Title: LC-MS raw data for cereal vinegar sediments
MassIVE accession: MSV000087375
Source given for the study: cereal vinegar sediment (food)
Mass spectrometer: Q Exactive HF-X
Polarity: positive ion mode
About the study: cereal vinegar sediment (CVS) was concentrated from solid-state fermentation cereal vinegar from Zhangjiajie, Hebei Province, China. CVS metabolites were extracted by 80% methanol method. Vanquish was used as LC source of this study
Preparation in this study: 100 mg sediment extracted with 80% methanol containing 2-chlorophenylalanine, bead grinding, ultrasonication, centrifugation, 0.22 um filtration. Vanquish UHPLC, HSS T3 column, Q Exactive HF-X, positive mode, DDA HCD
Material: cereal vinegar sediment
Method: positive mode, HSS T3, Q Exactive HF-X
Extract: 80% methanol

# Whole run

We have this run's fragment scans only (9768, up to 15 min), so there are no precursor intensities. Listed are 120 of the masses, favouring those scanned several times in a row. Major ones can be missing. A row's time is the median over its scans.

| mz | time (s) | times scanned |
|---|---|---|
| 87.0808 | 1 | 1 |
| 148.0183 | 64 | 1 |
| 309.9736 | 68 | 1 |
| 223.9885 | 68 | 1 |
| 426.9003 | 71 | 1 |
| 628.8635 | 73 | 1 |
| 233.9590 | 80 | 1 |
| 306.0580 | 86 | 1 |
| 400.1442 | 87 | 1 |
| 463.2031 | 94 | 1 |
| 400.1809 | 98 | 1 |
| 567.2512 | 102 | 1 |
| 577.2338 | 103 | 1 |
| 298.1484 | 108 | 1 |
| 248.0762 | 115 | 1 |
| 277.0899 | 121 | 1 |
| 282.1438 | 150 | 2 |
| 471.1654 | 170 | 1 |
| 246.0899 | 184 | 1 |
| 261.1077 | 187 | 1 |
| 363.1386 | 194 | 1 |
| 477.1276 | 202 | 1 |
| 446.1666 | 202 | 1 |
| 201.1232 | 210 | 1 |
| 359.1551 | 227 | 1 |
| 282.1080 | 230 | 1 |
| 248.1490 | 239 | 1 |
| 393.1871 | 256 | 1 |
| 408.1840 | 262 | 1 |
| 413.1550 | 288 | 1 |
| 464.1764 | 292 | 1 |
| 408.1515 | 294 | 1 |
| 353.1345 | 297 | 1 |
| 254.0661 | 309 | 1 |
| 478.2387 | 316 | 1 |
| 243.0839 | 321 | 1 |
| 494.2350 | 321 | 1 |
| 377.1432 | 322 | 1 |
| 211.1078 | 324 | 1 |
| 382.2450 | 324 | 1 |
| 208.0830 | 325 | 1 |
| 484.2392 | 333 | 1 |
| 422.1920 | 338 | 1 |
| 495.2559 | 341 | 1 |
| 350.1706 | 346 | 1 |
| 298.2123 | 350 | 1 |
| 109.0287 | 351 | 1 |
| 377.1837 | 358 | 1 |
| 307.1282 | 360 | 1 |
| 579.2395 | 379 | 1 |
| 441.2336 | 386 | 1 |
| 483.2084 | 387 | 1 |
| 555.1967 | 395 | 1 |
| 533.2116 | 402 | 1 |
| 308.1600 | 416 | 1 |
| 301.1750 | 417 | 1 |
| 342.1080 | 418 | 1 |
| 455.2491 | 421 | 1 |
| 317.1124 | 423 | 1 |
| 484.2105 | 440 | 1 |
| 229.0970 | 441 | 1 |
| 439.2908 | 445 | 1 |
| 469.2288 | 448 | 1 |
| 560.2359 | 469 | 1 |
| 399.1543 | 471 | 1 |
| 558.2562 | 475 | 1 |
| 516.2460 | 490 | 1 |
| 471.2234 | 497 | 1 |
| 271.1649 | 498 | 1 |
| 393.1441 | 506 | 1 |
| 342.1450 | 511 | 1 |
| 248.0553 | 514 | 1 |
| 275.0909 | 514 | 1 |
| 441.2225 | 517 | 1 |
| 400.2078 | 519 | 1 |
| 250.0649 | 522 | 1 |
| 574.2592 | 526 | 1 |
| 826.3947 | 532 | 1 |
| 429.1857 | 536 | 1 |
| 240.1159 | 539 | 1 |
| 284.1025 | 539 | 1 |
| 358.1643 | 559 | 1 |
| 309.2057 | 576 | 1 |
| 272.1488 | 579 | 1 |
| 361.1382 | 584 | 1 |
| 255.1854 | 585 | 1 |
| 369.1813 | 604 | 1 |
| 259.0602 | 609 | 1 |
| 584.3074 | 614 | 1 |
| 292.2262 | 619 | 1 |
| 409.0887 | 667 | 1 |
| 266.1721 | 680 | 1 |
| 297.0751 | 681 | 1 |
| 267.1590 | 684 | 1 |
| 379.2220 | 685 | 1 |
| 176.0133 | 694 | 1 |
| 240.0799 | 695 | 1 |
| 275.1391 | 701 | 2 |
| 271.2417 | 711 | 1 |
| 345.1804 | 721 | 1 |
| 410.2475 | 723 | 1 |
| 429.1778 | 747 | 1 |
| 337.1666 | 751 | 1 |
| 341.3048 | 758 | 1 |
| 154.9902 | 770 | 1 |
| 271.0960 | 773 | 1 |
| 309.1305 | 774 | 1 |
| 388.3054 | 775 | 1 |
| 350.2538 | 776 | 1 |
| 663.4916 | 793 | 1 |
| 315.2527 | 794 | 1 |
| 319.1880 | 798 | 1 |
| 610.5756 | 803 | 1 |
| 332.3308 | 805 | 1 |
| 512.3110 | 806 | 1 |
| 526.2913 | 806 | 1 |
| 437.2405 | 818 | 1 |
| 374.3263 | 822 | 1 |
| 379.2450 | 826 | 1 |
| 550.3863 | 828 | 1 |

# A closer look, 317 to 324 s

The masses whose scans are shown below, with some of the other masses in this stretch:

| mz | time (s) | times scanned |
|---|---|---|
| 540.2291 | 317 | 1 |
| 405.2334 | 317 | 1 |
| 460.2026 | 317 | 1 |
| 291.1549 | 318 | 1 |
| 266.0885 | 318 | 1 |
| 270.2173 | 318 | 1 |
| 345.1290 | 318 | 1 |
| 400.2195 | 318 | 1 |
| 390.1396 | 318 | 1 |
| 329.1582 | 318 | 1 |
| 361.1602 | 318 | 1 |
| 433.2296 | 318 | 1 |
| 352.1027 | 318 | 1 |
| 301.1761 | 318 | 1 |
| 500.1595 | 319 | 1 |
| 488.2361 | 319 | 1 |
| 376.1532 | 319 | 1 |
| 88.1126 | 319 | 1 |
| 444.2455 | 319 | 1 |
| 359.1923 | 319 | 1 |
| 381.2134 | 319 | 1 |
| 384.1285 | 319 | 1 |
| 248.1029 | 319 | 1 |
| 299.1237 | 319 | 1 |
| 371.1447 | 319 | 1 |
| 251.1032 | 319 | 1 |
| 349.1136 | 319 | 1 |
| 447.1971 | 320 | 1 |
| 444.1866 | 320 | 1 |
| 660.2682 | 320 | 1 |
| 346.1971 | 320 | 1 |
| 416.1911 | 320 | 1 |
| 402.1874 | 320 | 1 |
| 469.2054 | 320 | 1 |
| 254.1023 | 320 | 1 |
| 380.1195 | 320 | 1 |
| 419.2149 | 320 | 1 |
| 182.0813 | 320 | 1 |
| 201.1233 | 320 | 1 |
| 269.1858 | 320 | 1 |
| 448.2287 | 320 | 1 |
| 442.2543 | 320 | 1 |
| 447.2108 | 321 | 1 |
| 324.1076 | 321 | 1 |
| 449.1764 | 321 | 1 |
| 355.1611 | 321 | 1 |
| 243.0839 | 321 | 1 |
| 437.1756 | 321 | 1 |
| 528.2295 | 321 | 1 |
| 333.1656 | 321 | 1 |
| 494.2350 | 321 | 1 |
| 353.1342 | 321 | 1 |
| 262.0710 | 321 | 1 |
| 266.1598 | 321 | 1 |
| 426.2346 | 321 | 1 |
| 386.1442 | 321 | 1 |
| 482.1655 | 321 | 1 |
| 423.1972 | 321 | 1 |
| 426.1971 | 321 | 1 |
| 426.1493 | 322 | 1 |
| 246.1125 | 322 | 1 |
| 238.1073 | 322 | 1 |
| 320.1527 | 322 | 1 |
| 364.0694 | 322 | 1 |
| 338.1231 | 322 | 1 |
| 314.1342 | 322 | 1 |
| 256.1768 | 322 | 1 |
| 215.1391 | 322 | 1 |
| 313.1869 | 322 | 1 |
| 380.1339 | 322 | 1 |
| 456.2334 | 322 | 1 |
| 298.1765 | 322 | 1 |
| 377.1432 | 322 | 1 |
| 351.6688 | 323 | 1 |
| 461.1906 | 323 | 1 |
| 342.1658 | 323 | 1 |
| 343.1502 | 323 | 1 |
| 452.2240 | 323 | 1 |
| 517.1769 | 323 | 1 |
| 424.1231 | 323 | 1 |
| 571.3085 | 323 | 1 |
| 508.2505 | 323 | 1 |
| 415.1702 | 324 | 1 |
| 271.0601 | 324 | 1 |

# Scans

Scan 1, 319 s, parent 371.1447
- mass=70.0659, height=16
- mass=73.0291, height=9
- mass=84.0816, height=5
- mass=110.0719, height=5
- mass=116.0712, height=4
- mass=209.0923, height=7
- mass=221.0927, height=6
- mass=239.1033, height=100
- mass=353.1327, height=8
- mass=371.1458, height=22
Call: Formula C16H22N2O8 ([M+H]+), rings plus double bonds: 7. No structure assigned.
Assigned peaks: 70.0659: C4H8N+ | 73.0291: C3H5O2+ | 84.0816: C5H10N+ | 116.0712: C5H10NO2+ | 209.0923: C10H13N2O3+ | 221.0927: C11H13N2O3+ | 239.1033: C11H15N2O4+ | 371.1458: C16H23N2O8+ precursor

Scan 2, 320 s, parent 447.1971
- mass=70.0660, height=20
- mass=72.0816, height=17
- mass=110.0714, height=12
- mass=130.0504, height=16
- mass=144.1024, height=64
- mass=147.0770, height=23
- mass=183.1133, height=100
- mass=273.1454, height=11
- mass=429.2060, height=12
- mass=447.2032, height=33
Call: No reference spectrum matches. Candidate ion formulas, none certain: C19H31N2O10+, score 0.48. Fragments with one fitting formula: 147.0770 C5H11N2O3+, 144.1024 C7H14NO2+, 130.0504 C5H8NO3+, 110.0714 C5H8N3+, 72.0816 C4H10N+.

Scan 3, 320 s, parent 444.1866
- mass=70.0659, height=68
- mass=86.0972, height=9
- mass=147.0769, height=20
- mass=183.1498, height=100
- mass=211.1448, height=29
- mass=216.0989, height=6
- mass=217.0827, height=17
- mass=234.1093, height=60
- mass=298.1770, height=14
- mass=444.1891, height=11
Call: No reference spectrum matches. Formula: undetermined. Fragments with one fitting formula: 147.0769 C5H11N2O3+, 86.0972 C5H12N+, 70.0659 C4H8N+.

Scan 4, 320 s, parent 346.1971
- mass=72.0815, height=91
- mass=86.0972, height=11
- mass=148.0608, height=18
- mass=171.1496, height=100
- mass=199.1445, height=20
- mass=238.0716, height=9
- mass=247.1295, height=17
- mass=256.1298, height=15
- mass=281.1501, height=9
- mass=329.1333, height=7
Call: [M+H]+ of C15H27N3O6; a weak lead is Val-Val-Glu, CC(C)C(N)C(=O)NC(C(=O)NC(CCC(=O)O)C(=O)O)C(C)C or something close to it. Estimated probability 0.51.
Assigned peaks: 72.0815: C4H10N+ | 86.0972: C5H12N+ | 148.0608: C5H10NO4+ | 171.1496: C9H19N2O+ | 199.1445: C10H19N2O2+ | 247.1295: C10H19N2O5+ loss of C5H9NO | 256.1298: C11H18N3O4+ loss of C4H10O2 | 281.1501: C14H21N2O4+
Chance of each structure for C15H27N3O6 [M+H]+: Val-Val-Glu, CC(C)C(N)C(=O)NC(C(=O)NC(CCC(=O)O)C(=O)O)C(C)C, p=0.23 | other, p=0.77

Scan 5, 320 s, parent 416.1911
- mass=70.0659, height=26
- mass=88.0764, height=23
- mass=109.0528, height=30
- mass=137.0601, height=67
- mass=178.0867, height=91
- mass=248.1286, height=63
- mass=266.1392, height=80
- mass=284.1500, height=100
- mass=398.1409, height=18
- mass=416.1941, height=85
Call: C19H30NO9+; most likely C19H29NO9 as [M+H]+. No structure assigned. Estimated probability 0.72.
Assigned peaks: 70.0659: C4H8N+ | 88.0764: C4H10NO+ | 109.0528: C6H7NO+• | 137.0601: C8H9O2+ | 178.0867: C10H12NO2+ | 248.1286: C14H18NO3+ | 266.1392: C14H20NO4+ | 284.1500: C14H22NO5+ | 416.1941: C19H30NO9+ precursor

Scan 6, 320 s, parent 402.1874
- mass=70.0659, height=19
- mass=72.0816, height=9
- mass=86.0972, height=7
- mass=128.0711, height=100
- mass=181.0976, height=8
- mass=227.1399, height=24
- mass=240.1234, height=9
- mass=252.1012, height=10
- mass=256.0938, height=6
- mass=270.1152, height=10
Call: Best ion formula, uncertain: C17H28N3O8+. This ion alone may not settle the call. Estimated probability 0.52.
Assigned peaks: 70.0659: C4H8N+ | 72.0816: C4H10N+ | 86.0972: C5H12N+ | 128.0711: C6H10NO2+ | 181.0976: C9H13N2O2+ | 227.1399: C11H19N2O3+ | 240.1234: C12H18NO4+ | 256.0938: C10H14N3O5+

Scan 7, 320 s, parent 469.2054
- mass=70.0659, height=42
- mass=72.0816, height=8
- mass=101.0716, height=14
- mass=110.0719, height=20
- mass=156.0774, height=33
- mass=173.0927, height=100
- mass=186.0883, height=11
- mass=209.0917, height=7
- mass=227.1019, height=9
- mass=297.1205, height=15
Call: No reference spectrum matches. Formula: undetermined. Fragments with one fitting formula: 173.0927 C7H13N2O3+, 156.0774 C6H10N3O2+, 110.0719 C5H8N3+, 101.0716 C4H9N2O+, 70.0659 C4H8N+.

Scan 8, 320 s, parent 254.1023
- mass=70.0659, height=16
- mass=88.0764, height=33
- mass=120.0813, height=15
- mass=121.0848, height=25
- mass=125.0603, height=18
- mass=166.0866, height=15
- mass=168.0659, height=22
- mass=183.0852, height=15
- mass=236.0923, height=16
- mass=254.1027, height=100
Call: C12H16NO5+; most likely C12H15NO5 as [M+H]+. No structure assigned. Estimated probability 0.91.
Assigned peaks: 70.0659: C4H8N+ | 88.0764: C4H10NO+ | 120.0813: C8H10N+ | 125.0603: C7H9O2+ | 166.0866: C9H12NO2+ loss of C3H4O3 | 168.0659: C8H10NO3+ loss of C4H6O2 | 236.0923: C12H14NO4+ loss of H2O | 254.1027: C12H16NO5+ precursor

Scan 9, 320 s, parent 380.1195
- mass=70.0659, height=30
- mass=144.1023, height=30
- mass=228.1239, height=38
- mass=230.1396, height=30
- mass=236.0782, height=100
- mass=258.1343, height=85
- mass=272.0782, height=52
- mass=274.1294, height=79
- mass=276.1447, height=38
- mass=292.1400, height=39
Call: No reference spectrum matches. Candidate ion formulas, none certain: C14H22NO11+, score 0.25; C15H26NO6S2+, score 0.16. Fragments with one fitting formula: 144.1023 C7H14NO2+, 70.0659 C4H8N+.

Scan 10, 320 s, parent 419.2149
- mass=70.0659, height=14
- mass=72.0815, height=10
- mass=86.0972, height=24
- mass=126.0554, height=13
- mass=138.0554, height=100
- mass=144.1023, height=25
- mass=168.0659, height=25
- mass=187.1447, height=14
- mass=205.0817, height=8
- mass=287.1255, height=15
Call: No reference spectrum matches. Formula: undetermined. Fragments with one fitting formula: 168.0659 C8H10NO3+, 144.1023 C7H14NO2+, 138.0554 C7H8NO2+, 126.0554 C6H8NO2+, 86.0972 C5H12N+, 72.0815 C4H10N+, 70.0659 C4H8N+.

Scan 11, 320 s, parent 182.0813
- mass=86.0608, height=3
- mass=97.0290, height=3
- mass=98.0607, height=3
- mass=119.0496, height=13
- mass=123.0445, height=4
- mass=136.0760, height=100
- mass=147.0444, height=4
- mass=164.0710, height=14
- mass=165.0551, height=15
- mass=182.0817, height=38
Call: The ion is C9H12NO3+. Estimated probability 1.00. Class: Carboxylic acids and derivatives.
Assigned peaks: 119.0496: C8H7O+ loss of CH5NO2 | 136.0760: C8H10NO+ loss of CH2O2 | 164.0710: C9H10NO2+ loss of H2O | 165.0551: C9H9O3+ loss of NH3 | 182.0817: C9H12NO3+ precursor

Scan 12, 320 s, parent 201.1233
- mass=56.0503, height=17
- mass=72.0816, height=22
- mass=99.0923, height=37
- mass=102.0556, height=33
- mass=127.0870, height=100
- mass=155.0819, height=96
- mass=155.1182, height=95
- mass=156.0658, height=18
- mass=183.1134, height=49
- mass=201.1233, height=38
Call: C9H17N2O3+; most likely C9H16N2O3 as [M+H]+. No structure assigned. Estimated probability 0.87.
Assigned peaks: 56.0503: C3H6N+ | 72.0816: C4H10N+ | 99.0923: C5H11N2+ | 102.0556: C4H8NO2+ loss of C5H9NO | 127.0870: C6H11N2O+ loss of C3H6O2 | 155.0819: C7H11N2O2+ loss of C2H6O | 155.1182: C8H15N2O+ loss of CH2O2 | 156.0658: C7H10NO3+ loss of C2H7N | 183.1134: C9H15N2O2+ loss of H2O | 201.1233: C9H17N2O3+ precursor
Chance of each structure for C9H16N2O3 [M+H]+: 3-[(1R)-1-hydroxyethyl]-6-propan-2-ylpiperazine-2,5-dione, CC(C)C1NC(=O)C(C(C)O)NC1=O, p=0.41 | other, p=0.59

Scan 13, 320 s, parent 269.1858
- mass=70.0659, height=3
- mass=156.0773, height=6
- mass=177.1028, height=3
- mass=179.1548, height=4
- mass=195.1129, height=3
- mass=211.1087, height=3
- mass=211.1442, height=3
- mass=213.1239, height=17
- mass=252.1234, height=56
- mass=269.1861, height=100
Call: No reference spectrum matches. Formula: undetermined. Neutral losses: C4H8 to 213.1239. Fragments with one fitting formula: 70.0659 C4H8N+.

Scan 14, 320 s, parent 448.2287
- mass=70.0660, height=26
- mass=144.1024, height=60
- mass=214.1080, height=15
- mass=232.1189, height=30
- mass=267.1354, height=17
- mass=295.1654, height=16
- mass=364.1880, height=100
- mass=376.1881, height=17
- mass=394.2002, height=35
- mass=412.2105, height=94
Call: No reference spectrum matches. Candidate ion formulas, none certain: C19H34N3O9+, score 0.36. Neutral losses: 2 H2O to 412.2105, 3 H2O to 394.2002. Fragments with one fitting formula: 144.1024 C7H14NO2+.

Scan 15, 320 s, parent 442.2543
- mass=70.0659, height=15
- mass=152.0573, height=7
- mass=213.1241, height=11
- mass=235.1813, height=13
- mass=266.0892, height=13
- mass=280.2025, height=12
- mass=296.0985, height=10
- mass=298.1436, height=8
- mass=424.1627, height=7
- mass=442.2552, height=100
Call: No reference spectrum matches. Formula: undetermined. Neutral losses: C6H10O5 to 280.2025. Fragments with one fitting formula: 70.0659 C4H8N+.

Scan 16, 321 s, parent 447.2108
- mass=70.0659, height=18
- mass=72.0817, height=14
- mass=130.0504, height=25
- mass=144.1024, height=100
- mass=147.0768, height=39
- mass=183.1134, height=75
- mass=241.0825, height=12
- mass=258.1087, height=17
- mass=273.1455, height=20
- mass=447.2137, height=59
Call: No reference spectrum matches. Formula: undetermined. Fragments with one fitting formula: 147.0768 C5H11N2O3+, 144.1024 C7H14NO2+, 130.0504 C5H8NO3+, 70.0659 C4H8N+.

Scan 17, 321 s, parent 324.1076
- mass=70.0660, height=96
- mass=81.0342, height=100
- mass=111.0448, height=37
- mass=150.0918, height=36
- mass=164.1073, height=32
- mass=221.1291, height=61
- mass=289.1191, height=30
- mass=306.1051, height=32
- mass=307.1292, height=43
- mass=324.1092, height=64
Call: Best ion formula, uncertain: C15H18NO7+. Estimated probability 0.57.
Assigned peaks: 70.0660: C4H8N+ | 81.0342: C5H5O+ | 111.0448: C6H7O2+ | 150.0918: C9H12NO+ | 164.1073: C10H14NO+ | 324.1092: C15H18NO7+ precursor

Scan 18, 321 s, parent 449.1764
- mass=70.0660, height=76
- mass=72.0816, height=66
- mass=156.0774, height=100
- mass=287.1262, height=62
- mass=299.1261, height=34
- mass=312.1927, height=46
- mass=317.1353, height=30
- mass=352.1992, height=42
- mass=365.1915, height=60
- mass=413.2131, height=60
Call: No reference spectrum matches. Formula: undetermined. Neutral losses: C5H8O4 to 317.1353, C6H10O5 to 287.1262. Fragments with one fitting formula: 156.0774 C6H10N3O2+.

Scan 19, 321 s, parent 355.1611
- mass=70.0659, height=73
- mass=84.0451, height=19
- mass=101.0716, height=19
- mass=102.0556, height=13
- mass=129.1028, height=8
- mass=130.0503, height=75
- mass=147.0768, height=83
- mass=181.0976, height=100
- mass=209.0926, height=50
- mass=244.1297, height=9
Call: C15H23N4O6+; most likely C15H22N4O6 as [M+H]+. No structure assigned. Estimated probability 0.93.
Assigned peaks: 70.0659: C4H8N+ | 84.0451: C4H6NO+ | 101.0716: C4H9N2O+ | 102.0556: C4H8NO2+ | 129.1028: C6H13N2O+ | 130.0503: C5H8NO3+ | 147.0768: C5H11N2O3+ | 181.0976: C9H13N2O2+ | 209.0926: C10H13N2O3+ | 244.1297: C10H18N3O4+
Chance of each structure: Glu-Pro-Gln, NC(=O)CCC(NC(=O)C1CCCN1C(=O)C(N)CCC(=O)O)C(=O)O as [M+H-H2O]+, p=0.19 | NC(=O)CCC(NC(=O)C1CCCN1C(=O)C1CCC(=O)N1)C(=O)O as [M+H]+ (in silico), p=0.15 | other, p=0.66

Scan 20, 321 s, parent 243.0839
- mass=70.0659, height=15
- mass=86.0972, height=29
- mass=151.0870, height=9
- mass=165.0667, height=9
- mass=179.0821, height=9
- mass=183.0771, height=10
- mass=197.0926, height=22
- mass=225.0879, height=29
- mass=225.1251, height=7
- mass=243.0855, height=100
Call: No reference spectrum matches. Formula: undetermined. Fragments with one fitting formula: 151.0870 C8H11N2O+.

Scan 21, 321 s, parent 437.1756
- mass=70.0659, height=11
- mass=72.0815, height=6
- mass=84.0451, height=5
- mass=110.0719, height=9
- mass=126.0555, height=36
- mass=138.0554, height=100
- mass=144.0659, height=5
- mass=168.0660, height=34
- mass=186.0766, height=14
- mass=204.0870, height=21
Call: [M+H]+ of C17H28N2O11; a weak lead is (NAG)(anMUR)-None, CC(=O)NC1C(OC2C3COC(O3)C(N)C2OC(C)C(=O)O)OC(CO)C(O)C1O or something close to it. Estimated probability 0.59. Class: Organooxygen compounds.
Assigned peaks: 70.0659: C4H8N+ | 72.0815: C4H10N+ | 84.0451: C4H6NO+ | 126.0555: C6H8NO2+ | 138.0554: C7H8NO2+ | 144.0659: C6H10NO3+ | 168.0660: C8H10NO3+ | 186.0766: C8H12NO4+ | 204.0870: C8H14NO5+
Chance of each structure for C17H28N2O11 [M+H]+: (NAG)(anMUR)-None, CC(=O)NC1C(OC2C3COC(O3)C(N)C2OC(C)C(=O)O)OC(CO)C(O)C1O, p=0.20 | other, p=0.80

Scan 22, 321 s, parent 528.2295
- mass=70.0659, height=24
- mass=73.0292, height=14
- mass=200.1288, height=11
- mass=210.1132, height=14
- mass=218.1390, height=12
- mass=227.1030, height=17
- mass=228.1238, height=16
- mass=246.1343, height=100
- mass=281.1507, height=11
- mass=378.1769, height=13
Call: Best ion formula, uncertain: C21H38NO14+. Estimated probability 0.56.
Assigned peaks: 70.0659: C4H8N+ | 73.0292: C3H5O2+ | 200.1288: C10H18NO3+ | 210.1132: C11H16NO3+ | 218.1390: C10H20NO4+ | 228.1238: C11H18NO4+ | 246.1343: C11H20NO5+ | 378.1769: C16H28NO9+

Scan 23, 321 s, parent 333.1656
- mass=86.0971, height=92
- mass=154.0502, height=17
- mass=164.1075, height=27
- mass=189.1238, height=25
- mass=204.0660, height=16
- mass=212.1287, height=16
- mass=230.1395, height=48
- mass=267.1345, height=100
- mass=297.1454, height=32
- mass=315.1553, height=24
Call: The ion is C14H25N2O7+. Estimated probability 0.99. Class: Carboxylic acids and derivatives.
Assigned peaks: 86.0971: C5H12N+ | 154.0502: C7H8NO3+ | 164.1075: C10H14NO+ | 189.1238: C8H17N2O3+ | 204.0660: C11H10NO3+ | 212.1287: C11H18NO3+ | 230.1395: C11H20NO4+ | 267.1345: C13H19N2O4+ | 297.1454: C14H21N2O5+ loss of 2 H2O | 315.1553: C14H23N2O6+ loss of H2O

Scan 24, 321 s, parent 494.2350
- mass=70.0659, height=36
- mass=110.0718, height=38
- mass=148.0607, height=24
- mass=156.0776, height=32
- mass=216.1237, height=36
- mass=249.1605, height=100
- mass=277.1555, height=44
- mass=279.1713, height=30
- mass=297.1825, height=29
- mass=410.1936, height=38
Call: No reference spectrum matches. Formula: undetermined. Fragments with one fitting formula: 156.0776 C6H10N3O2+, 110.0718 C5H8N3+, 70.0659 C4H8N+.

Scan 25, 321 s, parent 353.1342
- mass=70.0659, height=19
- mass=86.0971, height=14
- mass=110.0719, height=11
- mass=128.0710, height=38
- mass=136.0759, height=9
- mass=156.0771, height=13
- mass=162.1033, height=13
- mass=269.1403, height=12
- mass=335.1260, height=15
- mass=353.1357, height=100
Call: Comes out with scan 1, and together they fit one molecule, C16H22N2O8, as [M+H]+ there and [M+H-H2O]+ here. That would make the ion C16H21N2O7+.
Assigned peaks: 70.0659: C4H8N+ | 86.0971: C5H12N+ | 128.0710: C6H10NO2+ | 136.0759: C8H10NO+ | 269.1403: C14H21O5+ loss of C2N2O2 | 335.1260: C16H19N2O6+ loss of H2O | 353.1357: C16H21N2O7+ precursor

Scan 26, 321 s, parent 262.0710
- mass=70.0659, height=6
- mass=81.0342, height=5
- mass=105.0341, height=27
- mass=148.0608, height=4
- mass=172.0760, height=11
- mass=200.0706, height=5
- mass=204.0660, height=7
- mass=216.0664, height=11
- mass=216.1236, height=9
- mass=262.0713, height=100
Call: Best ion formula, uncertain: C13H12NO5+. Estimated probability 0.51.
Assigned peaks: 81.0342: C5H5O+ | 105.0341: C7H5O+ | 172.0760: C11H10NO+ loss of C2H2O4 | 200.0706: C12H10NO2+ loss of CH2O3 | 204.0660: C11H10NO3+ loss of C2H2O2 | 216.0664: C12H10NO3+ loss of CH2O2 | 262.0713: C13H12NO5+ precursor

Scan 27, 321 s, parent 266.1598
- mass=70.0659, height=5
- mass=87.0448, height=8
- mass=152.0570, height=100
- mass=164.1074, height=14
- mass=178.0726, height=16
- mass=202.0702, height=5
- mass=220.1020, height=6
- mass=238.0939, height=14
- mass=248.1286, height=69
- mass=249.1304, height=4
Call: Best ion formula, uncertain: C11H24NO6+. This spectrum alone may not be enough to confirm it.

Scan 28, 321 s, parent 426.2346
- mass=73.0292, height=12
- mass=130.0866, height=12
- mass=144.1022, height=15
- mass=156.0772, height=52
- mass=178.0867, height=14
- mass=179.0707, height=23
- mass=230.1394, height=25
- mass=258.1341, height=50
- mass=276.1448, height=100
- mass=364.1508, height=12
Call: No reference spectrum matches. Candidate ion formulas, none certain: C19H32N5O6+, score 0.25. Fragments with one fitting formula: 156.0772 C6H10N3O2+, 144.1022 C7H14NO2+, 130.0866 C6H12NO2+, 73.0292 C3H5O2+.

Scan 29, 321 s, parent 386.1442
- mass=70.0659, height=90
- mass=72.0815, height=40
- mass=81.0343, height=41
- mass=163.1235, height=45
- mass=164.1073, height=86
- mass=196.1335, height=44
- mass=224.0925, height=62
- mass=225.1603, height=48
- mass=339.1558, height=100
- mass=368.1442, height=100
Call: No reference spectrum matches. Formula: undetermined. Neutral losses: C6H10O5 to 224.0925. Fragments with one fitting formula: 164.1073 C10H14NO+, 163.1235 C10H15N2+, 81.0343 C5H5O+, 72.0815 C4H10N+, 70.0659 C4H8N+.

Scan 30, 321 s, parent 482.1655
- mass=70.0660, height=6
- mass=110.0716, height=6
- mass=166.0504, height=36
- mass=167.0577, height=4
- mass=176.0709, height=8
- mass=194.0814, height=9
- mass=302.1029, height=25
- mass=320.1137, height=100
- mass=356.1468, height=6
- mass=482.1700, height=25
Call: Best ion formula, uncertain: C22H28NO11+. Estimated probability 0.84.
Assigned peaks: 70.0660: C4H8N+ | 166.0504: C8H8NO3+ | 176.0709: C10H10NO2+ | 194.0814: C10H12NO3+ | 302.1029: C16H16NO5+ | 320.1137: C16H18NO6+ | 482.1700: C22H28NO11+ precursor

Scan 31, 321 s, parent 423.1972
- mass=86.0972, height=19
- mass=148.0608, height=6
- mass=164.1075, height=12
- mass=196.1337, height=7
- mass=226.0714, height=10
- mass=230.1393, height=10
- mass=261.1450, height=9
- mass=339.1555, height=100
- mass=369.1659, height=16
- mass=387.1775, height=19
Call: C17H31N2O10+; most likely C17H30N2O10 as [M+H]+. No structure assigned. Estimated probability 0.98.
Assigned peaks: 86.0972: C5H12N+ | 148.0608: C5H10NO4+ | 164.1075: C10H14NO+ | 196.1337: C11H18NO2+ | 226.0714: C10H12NO5+ | 230.1393: C11H20NO4+ | 261.1450: C11H21N2O5+ | 339.1555: C16H23N2O6+ | 387.1775: C17H27N2O8+ loss of 2 H2O
Chance of each structure for C17H30N2O10 [M+H]+: CC(C)CC(NCC(=O)C(O)C(O)C(O)CO)C(=O)NC(CCC(=O)O)C(=O)O (in silico), p=0.14 | N-Fructosyl isoleucylglutamate, CCC(C)C(NCC1(O)OCC(O)C(O)C1O)C(=O)NC(CCC(=O)O)C(=O)O, p=0.05 | CCC(C)C(NCC(=O)C(O)C(O)C(O)CO)C(=O)NC(CCC(=O)O)C(=O)O (in silico), p=0.03 | other, p=0.78

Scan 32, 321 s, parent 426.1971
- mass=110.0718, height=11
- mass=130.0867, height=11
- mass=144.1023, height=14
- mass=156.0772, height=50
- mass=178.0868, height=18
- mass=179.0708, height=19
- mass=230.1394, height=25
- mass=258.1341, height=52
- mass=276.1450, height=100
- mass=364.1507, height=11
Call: C17H32NO11+; most likely C17H31NO11 as [M+H]+. No structure assigned. Estimated probability 0.98.
Assigned peaks: 130.0867: C6H12NO2+ | 144.1023: C7H14NO2+ | 178.0868: C10H12NO2+ | 179.0708: C10H11O3+ | 230.1394: C11H20NO4+ | 258.1341: C12H20NO5+ | 276.1450: C12H22NO6+

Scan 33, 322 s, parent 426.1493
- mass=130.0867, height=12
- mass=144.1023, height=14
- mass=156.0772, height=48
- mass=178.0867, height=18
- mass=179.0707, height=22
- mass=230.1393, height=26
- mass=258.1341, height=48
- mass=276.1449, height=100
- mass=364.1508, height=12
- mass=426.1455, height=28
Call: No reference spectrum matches. Formula: undetermined. Fragments with one fitting formula: 156.0772 C6H10N3O2+, 144.1023 C7H14NO2+, 130.0867 C6H12NO2+.

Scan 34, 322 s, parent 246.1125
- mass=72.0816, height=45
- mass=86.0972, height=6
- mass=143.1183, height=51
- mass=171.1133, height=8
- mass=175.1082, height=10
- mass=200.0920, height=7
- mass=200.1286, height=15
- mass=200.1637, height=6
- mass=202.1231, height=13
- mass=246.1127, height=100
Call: Best ion formula, uncertain: C14H16NO3+. This scan alone may not settle the call.

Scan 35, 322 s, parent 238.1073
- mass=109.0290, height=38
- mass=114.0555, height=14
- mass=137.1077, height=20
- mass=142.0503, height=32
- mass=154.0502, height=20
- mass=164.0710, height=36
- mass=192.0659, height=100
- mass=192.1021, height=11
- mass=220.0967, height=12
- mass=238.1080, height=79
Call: The ion is C12H16NO4+. Estimated probability 1.00.
Assigned peaks: 109.0290: C6H5O2+ | 114.0555: C5H8NO2+ | 142.0503: C6H8NO3+ loss of C6H8O | 154.0502: C7H8NO3+ loss of C5H8O | 164.0710: C9H10NO2+ loss of C3H6O2 | 192.0659: C10H10NO3+ loss of C2H6O | 192.1021: C11H14NO2+ loss of CH2O2 | 238.1080: C12H16NO4+ precursor

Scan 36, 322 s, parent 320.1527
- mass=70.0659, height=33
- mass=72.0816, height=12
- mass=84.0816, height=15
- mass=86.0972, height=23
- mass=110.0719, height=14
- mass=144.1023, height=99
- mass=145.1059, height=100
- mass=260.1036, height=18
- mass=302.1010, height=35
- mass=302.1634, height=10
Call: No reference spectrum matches. Formula: undetermined. Fragments with one fitting formula: 144.1023 C7H14NO2+, 110.0719 C5H8N3+, 86.0972 C5H12N+, 84.0816 C5H10N+, 72.0816 C4H10N+, 70.0659 C4H8N+.

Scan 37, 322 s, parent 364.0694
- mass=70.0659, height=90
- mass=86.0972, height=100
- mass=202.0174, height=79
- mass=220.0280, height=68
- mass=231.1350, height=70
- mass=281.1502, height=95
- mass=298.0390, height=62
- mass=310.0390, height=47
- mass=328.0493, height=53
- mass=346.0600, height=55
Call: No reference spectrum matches. Formula: undetermined. Neutral losses: H2O to 346.0600, 2 H2O to 328.0493, 3 H2O to 310.0390, C6H10O5 to 202.0174. Fragments with one fitting formula: 86.0972 C5H12N+, 70.0659 C4H8N+.

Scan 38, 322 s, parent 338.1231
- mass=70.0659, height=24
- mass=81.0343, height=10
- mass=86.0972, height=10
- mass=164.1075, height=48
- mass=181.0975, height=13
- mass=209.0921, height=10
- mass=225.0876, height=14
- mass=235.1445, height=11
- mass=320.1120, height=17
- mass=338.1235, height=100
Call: Best ion formula, uncertain: C16H20NO7+. This ion alone may not settle the call. Estimated probability 0.51.
Assigned peaks: 70.0659: C4H8N+ | 81.0343: C5H5O+ | 86.0972: C5H12N+ | 164.1075: C10H14NO+ | 338.1235: C16H20NO7+ precursor

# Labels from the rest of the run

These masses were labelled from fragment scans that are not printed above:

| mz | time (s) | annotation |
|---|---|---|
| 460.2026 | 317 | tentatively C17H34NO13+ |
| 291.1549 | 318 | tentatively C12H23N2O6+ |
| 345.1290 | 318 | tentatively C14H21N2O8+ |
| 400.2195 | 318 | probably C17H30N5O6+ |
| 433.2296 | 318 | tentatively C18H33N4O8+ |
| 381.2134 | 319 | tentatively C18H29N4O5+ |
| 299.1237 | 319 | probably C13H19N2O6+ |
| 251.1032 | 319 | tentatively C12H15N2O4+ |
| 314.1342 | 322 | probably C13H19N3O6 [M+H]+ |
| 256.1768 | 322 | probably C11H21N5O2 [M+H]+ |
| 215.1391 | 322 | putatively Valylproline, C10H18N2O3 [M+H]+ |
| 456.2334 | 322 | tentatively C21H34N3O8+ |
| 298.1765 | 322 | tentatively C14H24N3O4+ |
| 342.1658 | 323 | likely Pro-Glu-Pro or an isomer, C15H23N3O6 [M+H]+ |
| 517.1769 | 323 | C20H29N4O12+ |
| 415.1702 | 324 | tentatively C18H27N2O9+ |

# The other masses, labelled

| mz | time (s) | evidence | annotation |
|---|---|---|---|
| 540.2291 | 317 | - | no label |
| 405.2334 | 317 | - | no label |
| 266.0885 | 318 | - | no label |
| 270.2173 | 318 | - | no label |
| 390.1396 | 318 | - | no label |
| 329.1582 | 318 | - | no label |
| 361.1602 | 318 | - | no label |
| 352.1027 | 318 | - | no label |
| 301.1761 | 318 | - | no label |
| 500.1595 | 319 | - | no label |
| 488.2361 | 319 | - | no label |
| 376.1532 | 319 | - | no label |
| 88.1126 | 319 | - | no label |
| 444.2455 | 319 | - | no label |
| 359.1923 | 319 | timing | probably [M+NH4]+ of the molecule that gives 342.1658 (likely Pro-Glu-Pro or an isomer) |
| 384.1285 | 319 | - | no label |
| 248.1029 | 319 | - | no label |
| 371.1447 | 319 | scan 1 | probably C16H22N2O8 [M+H]+ |
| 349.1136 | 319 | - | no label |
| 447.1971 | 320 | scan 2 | no label |
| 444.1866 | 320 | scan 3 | no label |
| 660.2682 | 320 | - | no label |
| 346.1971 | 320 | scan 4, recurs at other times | tentatively Val-Val-Glu or an isomer, C15H27N3O6 [M+H]+ (perhaps background, or a peak's tail) |
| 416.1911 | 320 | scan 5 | probably C19H29NO9 [M+H]+ |
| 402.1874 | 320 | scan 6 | tentatively C17H28N3O8+ |
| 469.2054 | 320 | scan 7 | no label |
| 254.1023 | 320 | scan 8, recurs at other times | probably C12H15NO5 [M+H]+ (perhaps background, or a peak's tail) |
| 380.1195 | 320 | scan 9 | no label |
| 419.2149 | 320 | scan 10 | no label |
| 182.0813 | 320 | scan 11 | C9H12NO3+ |
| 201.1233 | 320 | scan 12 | probably C9H16N2O3 [M+H]+ |
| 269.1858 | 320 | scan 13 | no label |
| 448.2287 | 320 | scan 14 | no label |
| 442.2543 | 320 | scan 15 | no label |
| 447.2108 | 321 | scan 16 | no label |
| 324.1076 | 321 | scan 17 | tentatively C15H18NO7+ |
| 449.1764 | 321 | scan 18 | no label |
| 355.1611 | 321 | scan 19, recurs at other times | probably C15H22N4O6 [M+H]+ (perhaps background, or a peak's tail) |
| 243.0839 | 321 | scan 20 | no label |
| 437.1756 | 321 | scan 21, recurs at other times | tentatively (NAG)(anMUR)-None or an isomer, C17H28N2O11 [M+H]+ (perhaps background, or a peak's tail) |
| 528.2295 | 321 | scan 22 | tentatively C21H38NO14+ |
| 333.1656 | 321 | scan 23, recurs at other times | C14H25N2O7+ (perhaps background, or a peak's tail) |
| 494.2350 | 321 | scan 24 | no label |
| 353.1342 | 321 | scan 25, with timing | probably [M+H-H2O]+ of the molecule that gives 371.1447 (C16H22N2O8) |
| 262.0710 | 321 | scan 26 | tentatively C13H12NO5+ |
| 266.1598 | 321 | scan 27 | tentatively C11H24NO6+ |
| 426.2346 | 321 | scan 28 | no label |
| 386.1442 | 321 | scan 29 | no label |
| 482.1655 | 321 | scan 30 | tentatively C22H28NO11+ |
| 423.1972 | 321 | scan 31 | probably C17H30N2O10 [M+H]+ |
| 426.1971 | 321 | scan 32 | probably C17H31NO11 [M+H]+ |
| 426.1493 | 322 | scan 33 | no label |
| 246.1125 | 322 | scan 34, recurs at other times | tentatively C14H16NO3+ (perhaps background, or a peak's tail) |
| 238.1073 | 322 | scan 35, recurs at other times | C12H16NO4+ (perhaps background, or a peak's tail) |
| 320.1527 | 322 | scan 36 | no label |
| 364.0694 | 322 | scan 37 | no label |
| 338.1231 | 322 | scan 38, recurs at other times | tentatively C16H20NO7+ (perhaps background, or a peak's tail) |
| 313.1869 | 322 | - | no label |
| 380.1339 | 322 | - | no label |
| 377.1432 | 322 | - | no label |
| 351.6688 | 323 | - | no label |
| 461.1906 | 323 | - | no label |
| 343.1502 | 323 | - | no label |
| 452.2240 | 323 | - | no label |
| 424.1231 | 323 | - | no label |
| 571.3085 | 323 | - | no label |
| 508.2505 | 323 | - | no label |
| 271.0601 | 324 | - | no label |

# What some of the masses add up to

- At 319 s, 2 masses probably come from one molecule, C16H22N2O8: 371.1447 [M+H]+ and 353.1342 [M+H-H2O]+.
- At 323 s, 2 masses probably come from one molecule, likely Pro-Glu-Pro or an isomer (C15H23N3O6): 342.1658 [M+H]+ and 359.1923 [M+NH4]+.